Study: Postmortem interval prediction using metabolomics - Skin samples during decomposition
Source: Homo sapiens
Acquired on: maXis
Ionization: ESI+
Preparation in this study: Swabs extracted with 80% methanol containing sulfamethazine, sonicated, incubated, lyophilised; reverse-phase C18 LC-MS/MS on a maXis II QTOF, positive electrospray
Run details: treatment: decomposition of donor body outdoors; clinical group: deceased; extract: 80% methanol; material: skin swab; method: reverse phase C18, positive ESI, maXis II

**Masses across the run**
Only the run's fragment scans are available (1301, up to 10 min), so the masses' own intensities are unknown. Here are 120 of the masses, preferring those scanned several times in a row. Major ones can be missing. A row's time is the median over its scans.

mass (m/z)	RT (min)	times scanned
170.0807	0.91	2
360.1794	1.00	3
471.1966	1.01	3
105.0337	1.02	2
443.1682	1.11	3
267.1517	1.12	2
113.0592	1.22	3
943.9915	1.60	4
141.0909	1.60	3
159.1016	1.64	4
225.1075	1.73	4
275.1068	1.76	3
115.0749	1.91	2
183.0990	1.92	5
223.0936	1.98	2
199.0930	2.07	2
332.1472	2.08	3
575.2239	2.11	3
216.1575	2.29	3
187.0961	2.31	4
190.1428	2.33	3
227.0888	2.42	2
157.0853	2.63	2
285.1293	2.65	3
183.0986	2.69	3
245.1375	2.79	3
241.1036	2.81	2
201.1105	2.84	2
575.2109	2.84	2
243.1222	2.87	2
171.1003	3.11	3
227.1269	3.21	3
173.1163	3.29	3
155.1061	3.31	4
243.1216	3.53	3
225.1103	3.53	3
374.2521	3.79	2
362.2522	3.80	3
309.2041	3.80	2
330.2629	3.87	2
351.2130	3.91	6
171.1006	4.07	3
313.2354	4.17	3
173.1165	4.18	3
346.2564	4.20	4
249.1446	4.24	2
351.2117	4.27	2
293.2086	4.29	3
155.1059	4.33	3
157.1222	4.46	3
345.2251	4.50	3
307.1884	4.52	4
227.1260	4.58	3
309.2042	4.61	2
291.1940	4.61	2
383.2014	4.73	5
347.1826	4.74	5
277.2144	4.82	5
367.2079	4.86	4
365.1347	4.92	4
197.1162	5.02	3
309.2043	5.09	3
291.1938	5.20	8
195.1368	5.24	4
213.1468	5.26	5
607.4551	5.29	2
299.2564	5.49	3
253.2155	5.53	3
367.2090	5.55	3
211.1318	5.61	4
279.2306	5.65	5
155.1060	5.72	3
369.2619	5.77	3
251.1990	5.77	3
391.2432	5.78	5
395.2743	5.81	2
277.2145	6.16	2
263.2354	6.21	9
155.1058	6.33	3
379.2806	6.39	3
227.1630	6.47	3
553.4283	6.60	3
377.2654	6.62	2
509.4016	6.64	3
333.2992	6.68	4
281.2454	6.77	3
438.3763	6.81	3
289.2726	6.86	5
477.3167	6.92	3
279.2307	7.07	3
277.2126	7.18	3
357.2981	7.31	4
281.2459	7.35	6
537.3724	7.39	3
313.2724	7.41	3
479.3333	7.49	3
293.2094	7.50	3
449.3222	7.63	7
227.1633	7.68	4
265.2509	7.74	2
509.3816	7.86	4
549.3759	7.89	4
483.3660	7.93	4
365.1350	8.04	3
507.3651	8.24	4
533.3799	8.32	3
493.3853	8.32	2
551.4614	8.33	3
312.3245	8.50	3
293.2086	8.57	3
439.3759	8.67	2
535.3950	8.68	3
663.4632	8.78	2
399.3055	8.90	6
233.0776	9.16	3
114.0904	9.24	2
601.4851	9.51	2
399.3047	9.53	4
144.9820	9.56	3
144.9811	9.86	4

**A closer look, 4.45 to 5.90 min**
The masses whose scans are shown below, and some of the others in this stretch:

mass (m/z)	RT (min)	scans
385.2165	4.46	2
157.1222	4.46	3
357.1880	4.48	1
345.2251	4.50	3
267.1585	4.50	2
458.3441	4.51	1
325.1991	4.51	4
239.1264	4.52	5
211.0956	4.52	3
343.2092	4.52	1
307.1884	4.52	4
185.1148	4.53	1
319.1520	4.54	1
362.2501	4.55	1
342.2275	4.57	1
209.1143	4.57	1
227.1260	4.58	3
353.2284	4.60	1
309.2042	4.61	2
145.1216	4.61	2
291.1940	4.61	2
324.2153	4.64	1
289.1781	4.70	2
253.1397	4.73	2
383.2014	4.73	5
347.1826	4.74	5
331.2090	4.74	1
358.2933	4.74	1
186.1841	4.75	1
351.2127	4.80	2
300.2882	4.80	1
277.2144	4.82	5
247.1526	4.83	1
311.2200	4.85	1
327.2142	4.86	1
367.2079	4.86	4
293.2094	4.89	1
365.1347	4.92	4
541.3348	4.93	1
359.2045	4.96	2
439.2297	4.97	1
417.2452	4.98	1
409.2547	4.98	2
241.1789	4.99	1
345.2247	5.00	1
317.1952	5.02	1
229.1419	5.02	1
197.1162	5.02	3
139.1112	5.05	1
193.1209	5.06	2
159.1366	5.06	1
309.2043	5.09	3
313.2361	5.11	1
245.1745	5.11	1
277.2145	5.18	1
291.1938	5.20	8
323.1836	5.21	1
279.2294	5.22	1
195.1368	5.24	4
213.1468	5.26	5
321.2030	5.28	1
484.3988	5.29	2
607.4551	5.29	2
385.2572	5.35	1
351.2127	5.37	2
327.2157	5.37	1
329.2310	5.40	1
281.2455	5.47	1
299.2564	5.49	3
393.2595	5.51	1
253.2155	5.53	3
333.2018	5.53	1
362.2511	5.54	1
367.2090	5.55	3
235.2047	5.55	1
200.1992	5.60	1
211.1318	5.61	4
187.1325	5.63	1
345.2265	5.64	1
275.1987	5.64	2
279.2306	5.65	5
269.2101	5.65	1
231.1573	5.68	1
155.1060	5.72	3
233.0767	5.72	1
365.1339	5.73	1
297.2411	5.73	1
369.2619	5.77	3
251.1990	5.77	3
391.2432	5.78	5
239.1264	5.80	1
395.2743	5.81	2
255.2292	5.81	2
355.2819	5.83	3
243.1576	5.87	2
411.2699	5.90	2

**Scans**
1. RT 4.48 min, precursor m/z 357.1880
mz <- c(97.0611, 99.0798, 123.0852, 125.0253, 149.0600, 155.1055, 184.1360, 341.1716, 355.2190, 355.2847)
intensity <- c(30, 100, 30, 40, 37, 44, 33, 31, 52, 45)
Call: Formula: undetermined. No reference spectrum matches.

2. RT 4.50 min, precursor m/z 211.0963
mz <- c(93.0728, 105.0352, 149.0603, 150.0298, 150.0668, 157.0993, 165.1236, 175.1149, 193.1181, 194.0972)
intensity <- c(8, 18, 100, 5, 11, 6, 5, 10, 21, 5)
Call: Likely formula C11H14O4 ([M+H]+, ion C11H15O4+). Confidence 0.80.
Possible structures for C11H14O4 [M+H]+ (probability): 0.15 2-(2-Hydroxyethoxy)ethyl benzoate, O=C(OCCOCCO)c1ccccc1; 0.85 other
Annotated peaks: m/z 105.0352 C7H5O+; m/z 149.0603 C9H9O2+

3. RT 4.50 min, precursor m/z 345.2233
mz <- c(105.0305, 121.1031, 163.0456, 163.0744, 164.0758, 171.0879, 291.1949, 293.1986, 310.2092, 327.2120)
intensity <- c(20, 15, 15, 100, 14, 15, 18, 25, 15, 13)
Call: Mass differences fit H2O to 327.2120, 3 H2O to 291.1949. Formula: undetermined. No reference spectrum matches.

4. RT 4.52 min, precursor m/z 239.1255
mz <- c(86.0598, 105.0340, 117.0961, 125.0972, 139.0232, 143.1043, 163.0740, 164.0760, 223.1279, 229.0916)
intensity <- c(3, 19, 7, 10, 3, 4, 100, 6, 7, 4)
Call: Likely formula C13H18O4 ([M+H]+, ion C13H19O4+). This scan alone may not settle the call. Confidence 0.93.
Possible structures for C13H18O4 [M+H]+ (probability): 0.17 1-(2-hydroxypropoxy)propan-2-yl benzoate, CC(O)COCC(C)OC(=O)c1ccccc1; 0.08 1-(1-hydroxypropan-2-yloxy)propan-2-yl benzoate, CC(CO)OCC(C)OC(=O)c1ccccc1; 0.08 2-(2-hydroxypropoxy)propyl benzoate, CC(O)COC(C)COC(=O)c1ccccc1; 0.05 3-(3-hydroxypropoxy)propyl benzoate, O=C(OCCCOCCCO)c1ccccc1; 0.04 2-(1-hydroxypropan-2-yloxy)propyl benzoate, CC(CO)OC(C)COC(=O)c1ccccc1; 0.58 other
Annotated peaks: m/z 105.0340 C7H5O+; m/z 125.0972 C8H13O+; m/z 163.0740 C10H11O2+

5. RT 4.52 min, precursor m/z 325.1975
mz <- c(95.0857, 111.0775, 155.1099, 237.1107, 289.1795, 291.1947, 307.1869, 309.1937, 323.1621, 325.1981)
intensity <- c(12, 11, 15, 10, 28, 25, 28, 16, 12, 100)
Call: Best ion formula, uncertain: C18H29O5+. This scan alone may not settle the call.

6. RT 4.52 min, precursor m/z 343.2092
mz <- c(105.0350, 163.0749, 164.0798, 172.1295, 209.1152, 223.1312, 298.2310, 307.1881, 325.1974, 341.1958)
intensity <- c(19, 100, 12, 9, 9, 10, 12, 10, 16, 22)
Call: Best ion formula, uncertain: C18H31O6+. This scan alone may not settle the call. Confidence 0.80.
Annotated peaks: m/z 105.0350 C7H5O+; m/z 163.0749 C10H11O2+; m/z 209.1152 C12H17O3+; m/z 223.1312 C13H19O3+; m/z 307.1881 C18H27O4+

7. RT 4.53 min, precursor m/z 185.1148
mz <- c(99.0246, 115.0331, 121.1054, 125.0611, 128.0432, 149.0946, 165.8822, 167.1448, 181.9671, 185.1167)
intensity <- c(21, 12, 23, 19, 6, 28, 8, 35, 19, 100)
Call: Best ion formula, uncertain: C10H17O3+. This scan alone may not settle the call.

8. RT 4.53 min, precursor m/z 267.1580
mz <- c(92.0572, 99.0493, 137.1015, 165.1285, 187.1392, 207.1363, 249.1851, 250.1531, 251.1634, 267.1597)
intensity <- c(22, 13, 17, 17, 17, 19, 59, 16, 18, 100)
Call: Best ion formula, uncertain: C15H23O4+. This scan alone may not settle the call. Much of the strong signal is not assigned to this ion.

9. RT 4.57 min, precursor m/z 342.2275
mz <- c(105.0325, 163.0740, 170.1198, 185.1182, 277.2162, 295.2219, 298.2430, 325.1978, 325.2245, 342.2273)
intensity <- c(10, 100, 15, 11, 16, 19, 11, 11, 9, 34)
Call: Best ion formula, uncertain: C18H32NO5+. This scan alone may not settle the call. Confidence 0.80.
Annotated peaks: m/z 105.0325 C7H5O+; m/z 163.0740 C10H11O2+; m/z 185.1182 C10H17O3+; m/z 325.1978 C18H29O5+; m/z 342.2273 precursor

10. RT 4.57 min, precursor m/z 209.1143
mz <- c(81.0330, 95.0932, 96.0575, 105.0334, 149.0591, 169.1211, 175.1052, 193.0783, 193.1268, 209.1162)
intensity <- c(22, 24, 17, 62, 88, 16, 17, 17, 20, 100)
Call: Best ion formula, uncertain: C12H17O3+. The call may need more than this one scan.

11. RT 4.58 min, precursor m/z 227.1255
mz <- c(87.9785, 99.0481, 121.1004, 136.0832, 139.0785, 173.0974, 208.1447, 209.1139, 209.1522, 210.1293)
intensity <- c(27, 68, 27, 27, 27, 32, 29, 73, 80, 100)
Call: Mass differences fit H2O to 209.1139. Formula: undetermined. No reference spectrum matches.

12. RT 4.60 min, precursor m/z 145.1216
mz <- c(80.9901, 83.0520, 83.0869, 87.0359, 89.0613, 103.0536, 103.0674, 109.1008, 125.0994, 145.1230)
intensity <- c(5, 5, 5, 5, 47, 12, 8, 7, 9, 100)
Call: Likely formula C8H16O2 ([M+H]+, ion C8H17O2+). Confidence 0.96.
Possible structures for C8H16O2 [M+H]+ (probability): 0.46 octanoate, CCCCCCCC(=O)O; 0.13 Hexyl acetate, CCCCCCOC(C)=O; 0.09 Isobutyl butyrate, CCCC(=O)OCC(C)C; 0.32 other
Annotated peaks: m/z 83.0869 C6H11+; m/z 109.1008 C8H13+; m/z 145.1230 precursor

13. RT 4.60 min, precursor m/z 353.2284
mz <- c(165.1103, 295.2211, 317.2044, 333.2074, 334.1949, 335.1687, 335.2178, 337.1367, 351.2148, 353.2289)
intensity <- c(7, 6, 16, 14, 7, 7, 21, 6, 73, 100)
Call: Best ion formula, uncertain: C20H33O5+. This scan alone may not settle the call.

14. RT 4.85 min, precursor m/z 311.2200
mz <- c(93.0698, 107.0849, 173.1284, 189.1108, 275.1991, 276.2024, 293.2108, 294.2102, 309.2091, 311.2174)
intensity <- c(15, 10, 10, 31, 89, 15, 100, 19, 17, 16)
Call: The ion is C18H31O4+. Confidence 1.00.
Annotated peaks: m/z 93.0698 C7H9+; m/z 107.0849 C8H11+; m/z 189.1108 C9H17O4+; m/z 275.1991 C18H27O2+; m/z 293.2108 C18H29O3+

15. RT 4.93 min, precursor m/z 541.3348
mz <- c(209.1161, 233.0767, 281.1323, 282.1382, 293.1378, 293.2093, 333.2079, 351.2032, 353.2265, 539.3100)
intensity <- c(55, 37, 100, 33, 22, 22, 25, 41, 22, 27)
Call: Formula candidates: C28H49N2O6S+, score 0.08. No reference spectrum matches.

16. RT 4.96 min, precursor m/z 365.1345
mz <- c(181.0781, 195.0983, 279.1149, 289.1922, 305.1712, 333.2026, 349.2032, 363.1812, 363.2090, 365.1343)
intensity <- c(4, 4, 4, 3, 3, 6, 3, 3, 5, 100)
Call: Best ion formula, uncertain: C20H22NaO5+. This ion alone may not settle the call.

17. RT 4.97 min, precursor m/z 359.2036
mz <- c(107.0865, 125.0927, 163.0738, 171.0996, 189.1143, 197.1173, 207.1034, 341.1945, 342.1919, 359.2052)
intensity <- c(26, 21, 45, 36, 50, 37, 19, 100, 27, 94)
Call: Mass differences fit H2O to 341.1945. Small ions: 107.0865 C8H11+. Formula: undetermined. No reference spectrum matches.

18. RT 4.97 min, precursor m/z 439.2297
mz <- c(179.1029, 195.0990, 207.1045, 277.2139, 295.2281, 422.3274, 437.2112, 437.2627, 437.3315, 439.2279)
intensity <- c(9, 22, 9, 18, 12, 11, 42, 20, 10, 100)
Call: Best ion formula, uncertain: C21H36NaO8+. This ion alone may not settle the call.

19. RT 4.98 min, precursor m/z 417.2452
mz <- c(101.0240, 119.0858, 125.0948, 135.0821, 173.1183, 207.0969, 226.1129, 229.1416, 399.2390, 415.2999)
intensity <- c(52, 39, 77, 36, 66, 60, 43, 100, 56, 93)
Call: Best ion formula, uncertain: C21H37O8+. This scan alone may not settle the call. Much of the strong signal is not assigned to this ion.

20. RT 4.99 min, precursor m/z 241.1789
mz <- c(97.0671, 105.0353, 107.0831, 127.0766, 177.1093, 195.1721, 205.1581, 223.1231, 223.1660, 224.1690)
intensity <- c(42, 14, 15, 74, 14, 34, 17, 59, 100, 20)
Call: Best ion formula, uncertain: C14H25O3+.

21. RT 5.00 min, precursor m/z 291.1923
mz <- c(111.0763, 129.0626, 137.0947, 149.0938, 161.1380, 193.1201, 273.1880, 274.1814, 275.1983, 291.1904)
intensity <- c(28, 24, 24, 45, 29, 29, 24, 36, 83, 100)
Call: Formula: undetermined. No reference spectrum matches.

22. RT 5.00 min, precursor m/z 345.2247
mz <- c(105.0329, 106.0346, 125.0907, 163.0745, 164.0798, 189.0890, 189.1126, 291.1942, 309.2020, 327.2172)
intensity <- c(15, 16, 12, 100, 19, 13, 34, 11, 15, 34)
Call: Best ion formula, uncertain: C18H33O6+. This ion alone may not settle the call. Confidence 0.50.
Annotated peaks: m/z 105.0329 C7H5O+; m/z 163.0745 C10H11O2+; m/z 189.1126 C9H17O4+; m/z 291.1942 C18H27O3+; m/z 327.2172 C18H31O5+

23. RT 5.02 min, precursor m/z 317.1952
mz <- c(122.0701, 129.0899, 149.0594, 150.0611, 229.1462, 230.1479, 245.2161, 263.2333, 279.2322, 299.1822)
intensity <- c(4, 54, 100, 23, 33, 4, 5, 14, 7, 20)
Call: Formula candidates: C17H25N4O2+, score 0.15. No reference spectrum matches.

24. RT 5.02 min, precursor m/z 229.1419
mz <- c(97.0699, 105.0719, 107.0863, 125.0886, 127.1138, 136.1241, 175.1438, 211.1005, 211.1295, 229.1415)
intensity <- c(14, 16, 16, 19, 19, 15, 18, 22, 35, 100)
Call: Best ion formula, uncertain: C12H21O4+. The call may need more than this one scan.

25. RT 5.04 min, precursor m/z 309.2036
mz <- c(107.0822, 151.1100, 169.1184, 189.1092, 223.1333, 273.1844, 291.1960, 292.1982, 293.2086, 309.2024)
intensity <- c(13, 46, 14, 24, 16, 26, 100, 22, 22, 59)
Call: Mass differences fit H2O to 291.1960, 2 H2O to 273.1844. Formula candidates: C16H30NaO4+, score 0.10. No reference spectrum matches.

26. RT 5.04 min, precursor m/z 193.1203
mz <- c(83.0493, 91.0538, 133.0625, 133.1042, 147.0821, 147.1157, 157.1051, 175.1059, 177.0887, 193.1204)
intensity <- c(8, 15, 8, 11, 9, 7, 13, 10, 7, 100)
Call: Best ion formula, uncertain: C12H17O2+.

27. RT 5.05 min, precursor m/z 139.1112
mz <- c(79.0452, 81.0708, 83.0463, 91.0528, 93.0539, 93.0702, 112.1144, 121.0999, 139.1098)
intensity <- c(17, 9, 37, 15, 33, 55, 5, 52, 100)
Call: Mass differences fit H2O to 121.0999, C2H6O to 93.0702. Small ions: 81.0708 C6H9+. Formula: undetermined. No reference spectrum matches.

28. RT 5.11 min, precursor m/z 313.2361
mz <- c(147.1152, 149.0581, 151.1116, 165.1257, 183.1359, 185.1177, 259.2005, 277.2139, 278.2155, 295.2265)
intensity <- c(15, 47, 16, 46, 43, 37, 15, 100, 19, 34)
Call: The ion is C18H33O4+. Confidence 0.99.
Annotated peaks: m/z 147.1152 C11H15+; m/z 149.0581 C9H9O2+; m/z 151.1116 C10H15O+; m/z 165.1257 C11H17O+; m/z 185.1177 C10H17O3+; m/z 277.2139 C18H29O2+; m/z 295.2265 C18H31O3+

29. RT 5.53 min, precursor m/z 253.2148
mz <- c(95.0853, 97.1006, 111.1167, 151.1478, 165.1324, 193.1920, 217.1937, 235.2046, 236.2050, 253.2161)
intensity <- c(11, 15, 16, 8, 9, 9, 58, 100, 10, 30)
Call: The ion is C16H29O2+. Confidence 0.99.
Annotated peaks: m/z 95.0853 C7H11+; m/z 97.1006 C7H13+; m/z 111.1167 C8H15+; m/z 151.1478 C11H19+; m/z 217.1937 C16H25+; m/z 235.2046 C16H27O+; m/z 253.2161 precursor

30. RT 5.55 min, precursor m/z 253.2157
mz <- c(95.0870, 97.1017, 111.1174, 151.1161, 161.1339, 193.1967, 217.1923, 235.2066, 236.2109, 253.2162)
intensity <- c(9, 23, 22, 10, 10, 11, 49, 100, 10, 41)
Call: The ion is C16H29O2+. Confidence 0.99.
Annotated peaks: m/z 95.0870 C7H11+; m/z 97.1017 C7H13+; m/z 111.1174 C8H15+; m/z 193.1967 C14H25+; m/z 235.2066 C16H27O+; m/z 253.2162 precursor

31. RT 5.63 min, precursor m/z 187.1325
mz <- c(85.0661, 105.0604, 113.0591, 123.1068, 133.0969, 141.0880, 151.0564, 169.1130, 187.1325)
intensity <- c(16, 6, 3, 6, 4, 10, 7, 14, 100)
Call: Best ion formula, uncertain: C10H19O3+. This ion alone may not settle the call.

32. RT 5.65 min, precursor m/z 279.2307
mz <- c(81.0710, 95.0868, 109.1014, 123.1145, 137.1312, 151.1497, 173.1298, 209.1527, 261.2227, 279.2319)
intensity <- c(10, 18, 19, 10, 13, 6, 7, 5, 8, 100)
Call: The ion is C18H31O2+. Confidence 1.00.
Annotated peaks: m/z 81.0710 C6H9+; m/z 95.0868 C7H11+; m/z 109.1014 C8H13+; m/z 137.1312 C10H17+; m/z 151.1497 C11H19+; m/z 209.1527 C13H21O2+; m/z 261.2227 C18H29O+; m/z 279.2319 precursor

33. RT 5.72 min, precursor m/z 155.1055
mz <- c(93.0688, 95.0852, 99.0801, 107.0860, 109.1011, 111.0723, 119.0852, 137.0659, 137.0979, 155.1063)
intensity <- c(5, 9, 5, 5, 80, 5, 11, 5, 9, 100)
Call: The ion is C9H15O2+. Confidence 1.00.
Annotated peaks: m/z 93.0688 C7H9+; m/z 95.0852 C7H11+; m/z 99.0801 C6H11O+; m/z 107.0860 C8H11+; m/z 109.1011 C8H13+; m/z 119.0852 C9H11+; m/z 137.0979 C9H13O+; m/z 155.1063 precursor

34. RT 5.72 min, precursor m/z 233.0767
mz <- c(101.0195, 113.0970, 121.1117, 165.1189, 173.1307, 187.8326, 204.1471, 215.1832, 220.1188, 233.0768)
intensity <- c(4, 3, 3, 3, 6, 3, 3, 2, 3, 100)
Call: Best ion formula, uncertain: C11H14NaO4+. This ion alone may not settle the call.

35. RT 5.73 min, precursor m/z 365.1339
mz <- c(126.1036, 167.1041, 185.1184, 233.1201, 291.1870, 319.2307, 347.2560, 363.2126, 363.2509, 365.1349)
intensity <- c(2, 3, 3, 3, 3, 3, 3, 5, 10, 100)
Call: The ion is C20H22NaO5+. This ion alone may not settle the call.

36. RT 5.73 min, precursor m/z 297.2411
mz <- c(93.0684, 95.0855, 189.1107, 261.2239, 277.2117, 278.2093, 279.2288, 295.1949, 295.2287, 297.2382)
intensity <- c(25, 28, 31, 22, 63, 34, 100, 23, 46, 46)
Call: Best ion formula, uncertain: C18H33O3+.

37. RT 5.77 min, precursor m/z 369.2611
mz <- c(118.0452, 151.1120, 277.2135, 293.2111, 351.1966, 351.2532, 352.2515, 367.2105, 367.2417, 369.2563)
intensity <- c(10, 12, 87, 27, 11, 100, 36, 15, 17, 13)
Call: Best ion formula, uncertain: C21H37O5+. Confidence 0.57.
Annotated peaks: m/z 151.1120 C10H15O+; m/z 277.2135 C18H29O2+; m/z 293.2111 C18H29O3+; m/z 351.2532 C21H35O4+

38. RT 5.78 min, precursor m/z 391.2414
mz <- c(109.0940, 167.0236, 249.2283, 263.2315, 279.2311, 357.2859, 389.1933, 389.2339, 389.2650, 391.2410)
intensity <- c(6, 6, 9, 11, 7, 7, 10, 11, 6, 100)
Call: Best ion formula, uncertain: C21H36NaO5+. This ion alone may not settle the call.

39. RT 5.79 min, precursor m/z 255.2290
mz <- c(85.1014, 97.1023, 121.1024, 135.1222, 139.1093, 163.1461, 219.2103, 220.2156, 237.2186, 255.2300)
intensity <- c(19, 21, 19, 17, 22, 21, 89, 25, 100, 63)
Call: Best ion formula, uncertain: C16H31O2+.

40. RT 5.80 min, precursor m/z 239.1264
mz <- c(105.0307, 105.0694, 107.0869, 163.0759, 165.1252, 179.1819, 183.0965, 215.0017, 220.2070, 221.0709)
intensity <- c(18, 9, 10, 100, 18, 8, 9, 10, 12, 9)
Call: Likely formula C13H18O4 ([M+H]+, ion C13H19O4+). This scan alone may not settle the call. Confidence 0.92.
Annotated peaks: m/z 105.0694 C8H9+; m/z 107.0869 C8H11+; m/z 163.0759 C10H11O2+

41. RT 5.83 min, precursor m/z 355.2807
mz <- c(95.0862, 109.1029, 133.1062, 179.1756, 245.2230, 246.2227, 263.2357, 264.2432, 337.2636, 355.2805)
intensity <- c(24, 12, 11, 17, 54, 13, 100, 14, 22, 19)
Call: Best ion formula, uncertain: C21H39O4+. Confidence 0.67. Class: Fatty Acyls.
Annotated peaks: m/z 95.0862 C7H11+; m/z 109.1029 C8H13+; m/z 263.2357 C18H31O+; m/z 355.2805 precursor

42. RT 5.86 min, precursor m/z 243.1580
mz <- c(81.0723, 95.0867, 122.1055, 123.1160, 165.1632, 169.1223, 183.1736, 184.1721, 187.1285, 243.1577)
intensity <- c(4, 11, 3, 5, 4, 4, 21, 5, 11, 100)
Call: Best ion formula, uncertain: C13H23O4+. Confidence 0.57.
Annotated peaks: m/z 95.0867 C7H11+; m/z 123.1160 C9H15+; m/z 165.1632 C12H21+; m/z 169.1223 C10H17O2+; m/z 243.1577 precursor

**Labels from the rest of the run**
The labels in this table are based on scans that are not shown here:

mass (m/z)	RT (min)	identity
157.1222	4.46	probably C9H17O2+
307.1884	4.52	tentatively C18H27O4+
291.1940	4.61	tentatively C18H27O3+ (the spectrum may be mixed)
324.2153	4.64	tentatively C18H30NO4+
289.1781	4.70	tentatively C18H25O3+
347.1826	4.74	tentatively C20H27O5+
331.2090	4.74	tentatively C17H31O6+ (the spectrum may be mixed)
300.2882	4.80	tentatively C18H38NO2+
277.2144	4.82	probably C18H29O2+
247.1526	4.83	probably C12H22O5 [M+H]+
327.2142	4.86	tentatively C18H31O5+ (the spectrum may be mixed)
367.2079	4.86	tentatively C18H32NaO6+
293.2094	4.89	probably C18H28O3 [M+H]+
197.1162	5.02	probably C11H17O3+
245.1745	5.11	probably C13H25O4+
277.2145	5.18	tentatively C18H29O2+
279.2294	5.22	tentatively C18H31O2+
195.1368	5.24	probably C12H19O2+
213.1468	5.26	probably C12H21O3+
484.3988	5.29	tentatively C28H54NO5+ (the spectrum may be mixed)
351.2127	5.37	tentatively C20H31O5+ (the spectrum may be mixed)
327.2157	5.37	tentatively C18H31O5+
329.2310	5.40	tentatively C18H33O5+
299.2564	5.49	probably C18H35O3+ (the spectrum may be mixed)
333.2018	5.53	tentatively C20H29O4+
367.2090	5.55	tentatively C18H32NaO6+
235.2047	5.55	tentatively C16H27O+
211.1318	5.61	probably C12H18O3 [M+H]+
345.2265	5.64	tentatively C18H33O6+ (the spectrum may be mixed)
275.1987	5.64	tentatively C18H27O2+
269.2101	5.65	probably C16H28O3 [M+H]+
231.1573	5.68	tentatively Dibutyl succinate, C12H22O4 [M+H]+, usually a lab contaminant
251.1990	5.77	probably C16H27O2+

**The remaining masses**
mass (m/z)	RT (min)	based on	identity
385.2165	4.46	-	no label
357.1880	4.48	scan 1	no label
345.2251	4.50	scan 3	no label
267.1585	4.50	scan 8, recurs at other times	tentatively C15H23O4+ (the spectrum may be mixed) (perhaps background, or a peak's tail)
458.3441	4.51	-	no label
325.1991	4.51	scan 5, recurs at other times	tentatively C18H29O5+ (perhaps background, or a peak's tail)
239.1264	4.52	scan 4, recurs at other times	probably C13H18O4 [M+H]+ (perhaps background, or a peak's tail)
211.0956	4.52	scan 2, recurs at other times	probably C11H14O4 [M+H]+ (perhaps background, or a peak's tail)
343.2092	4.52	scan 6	tentatively C18H31O6+
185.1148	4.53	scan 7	tentatively C10H17O3+
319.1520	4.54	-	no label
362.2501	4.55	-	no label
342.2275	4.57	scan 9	tentatively C18H32NO5+
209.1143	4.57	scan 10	tentatively C12H17O3+
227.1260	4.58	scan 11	no label
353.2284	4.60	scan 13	tentatively C20H33O5+
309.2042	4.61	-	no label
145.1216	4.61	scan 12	probably C8H16O2 [M+H]+
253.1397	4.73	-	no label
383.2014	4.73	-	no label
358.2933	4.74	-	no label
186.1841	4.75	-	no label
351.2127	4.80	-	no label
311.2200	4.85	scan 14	C18H31O4+
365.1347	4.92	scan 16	tentatively C20H22NaO5+
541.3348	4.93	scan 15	no label
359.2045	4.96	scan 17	no label
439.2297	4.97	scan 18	tentatively C21H36NaO8+
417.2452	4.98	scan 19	tentatively C21H37O8+ (the spectrum may be mixed)
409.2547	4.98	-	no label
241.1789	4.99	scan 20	tentatively C14H25O3+
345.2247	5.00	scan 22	tentatively C18H33O6+
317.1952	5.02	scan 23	no label
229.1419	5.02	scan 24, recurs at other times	tentatively C12H21O4+ (perhaps background, or a peak's tail)
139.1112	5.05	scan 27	no label
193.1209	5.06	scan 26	tentatively C12H17O2+
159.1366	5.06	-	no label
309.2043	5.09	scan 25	no label
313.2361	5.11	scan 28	C18H33O4+
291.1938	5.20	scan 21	no label
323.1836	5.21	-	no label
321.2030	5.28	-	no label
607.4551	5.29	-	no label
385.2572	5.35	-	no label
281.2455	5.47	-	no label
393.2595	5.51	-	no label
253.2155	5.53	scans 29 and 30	C16H29O2+
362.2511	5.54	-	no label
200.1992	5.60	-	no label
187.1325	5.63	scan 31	tentatively C10H19O3+
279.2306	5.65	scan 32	C18H31O2+
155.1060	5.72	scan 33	C9H15O2+
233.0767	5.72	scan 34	tentatively C11H14NaO4+
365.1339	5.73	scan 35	probably C20H22NaO5+
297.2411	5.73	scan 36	tentatively C18H33O3+
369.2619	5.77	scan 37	tentatively C21H37O5+
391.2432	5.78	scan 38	tentatively C21H36NaO5+
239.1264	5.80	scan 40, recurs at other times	probably C13H18O4 [M+H]+ (perhaps background, or a peak's tail)
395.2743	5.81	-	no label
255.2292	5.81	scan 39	tentatively C16H31O2+
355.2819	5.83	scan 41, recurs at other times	tentatively C21H39O4+ (perhaps background, or a peak's tail)
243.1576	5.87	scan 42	tentatively C13H23O4+
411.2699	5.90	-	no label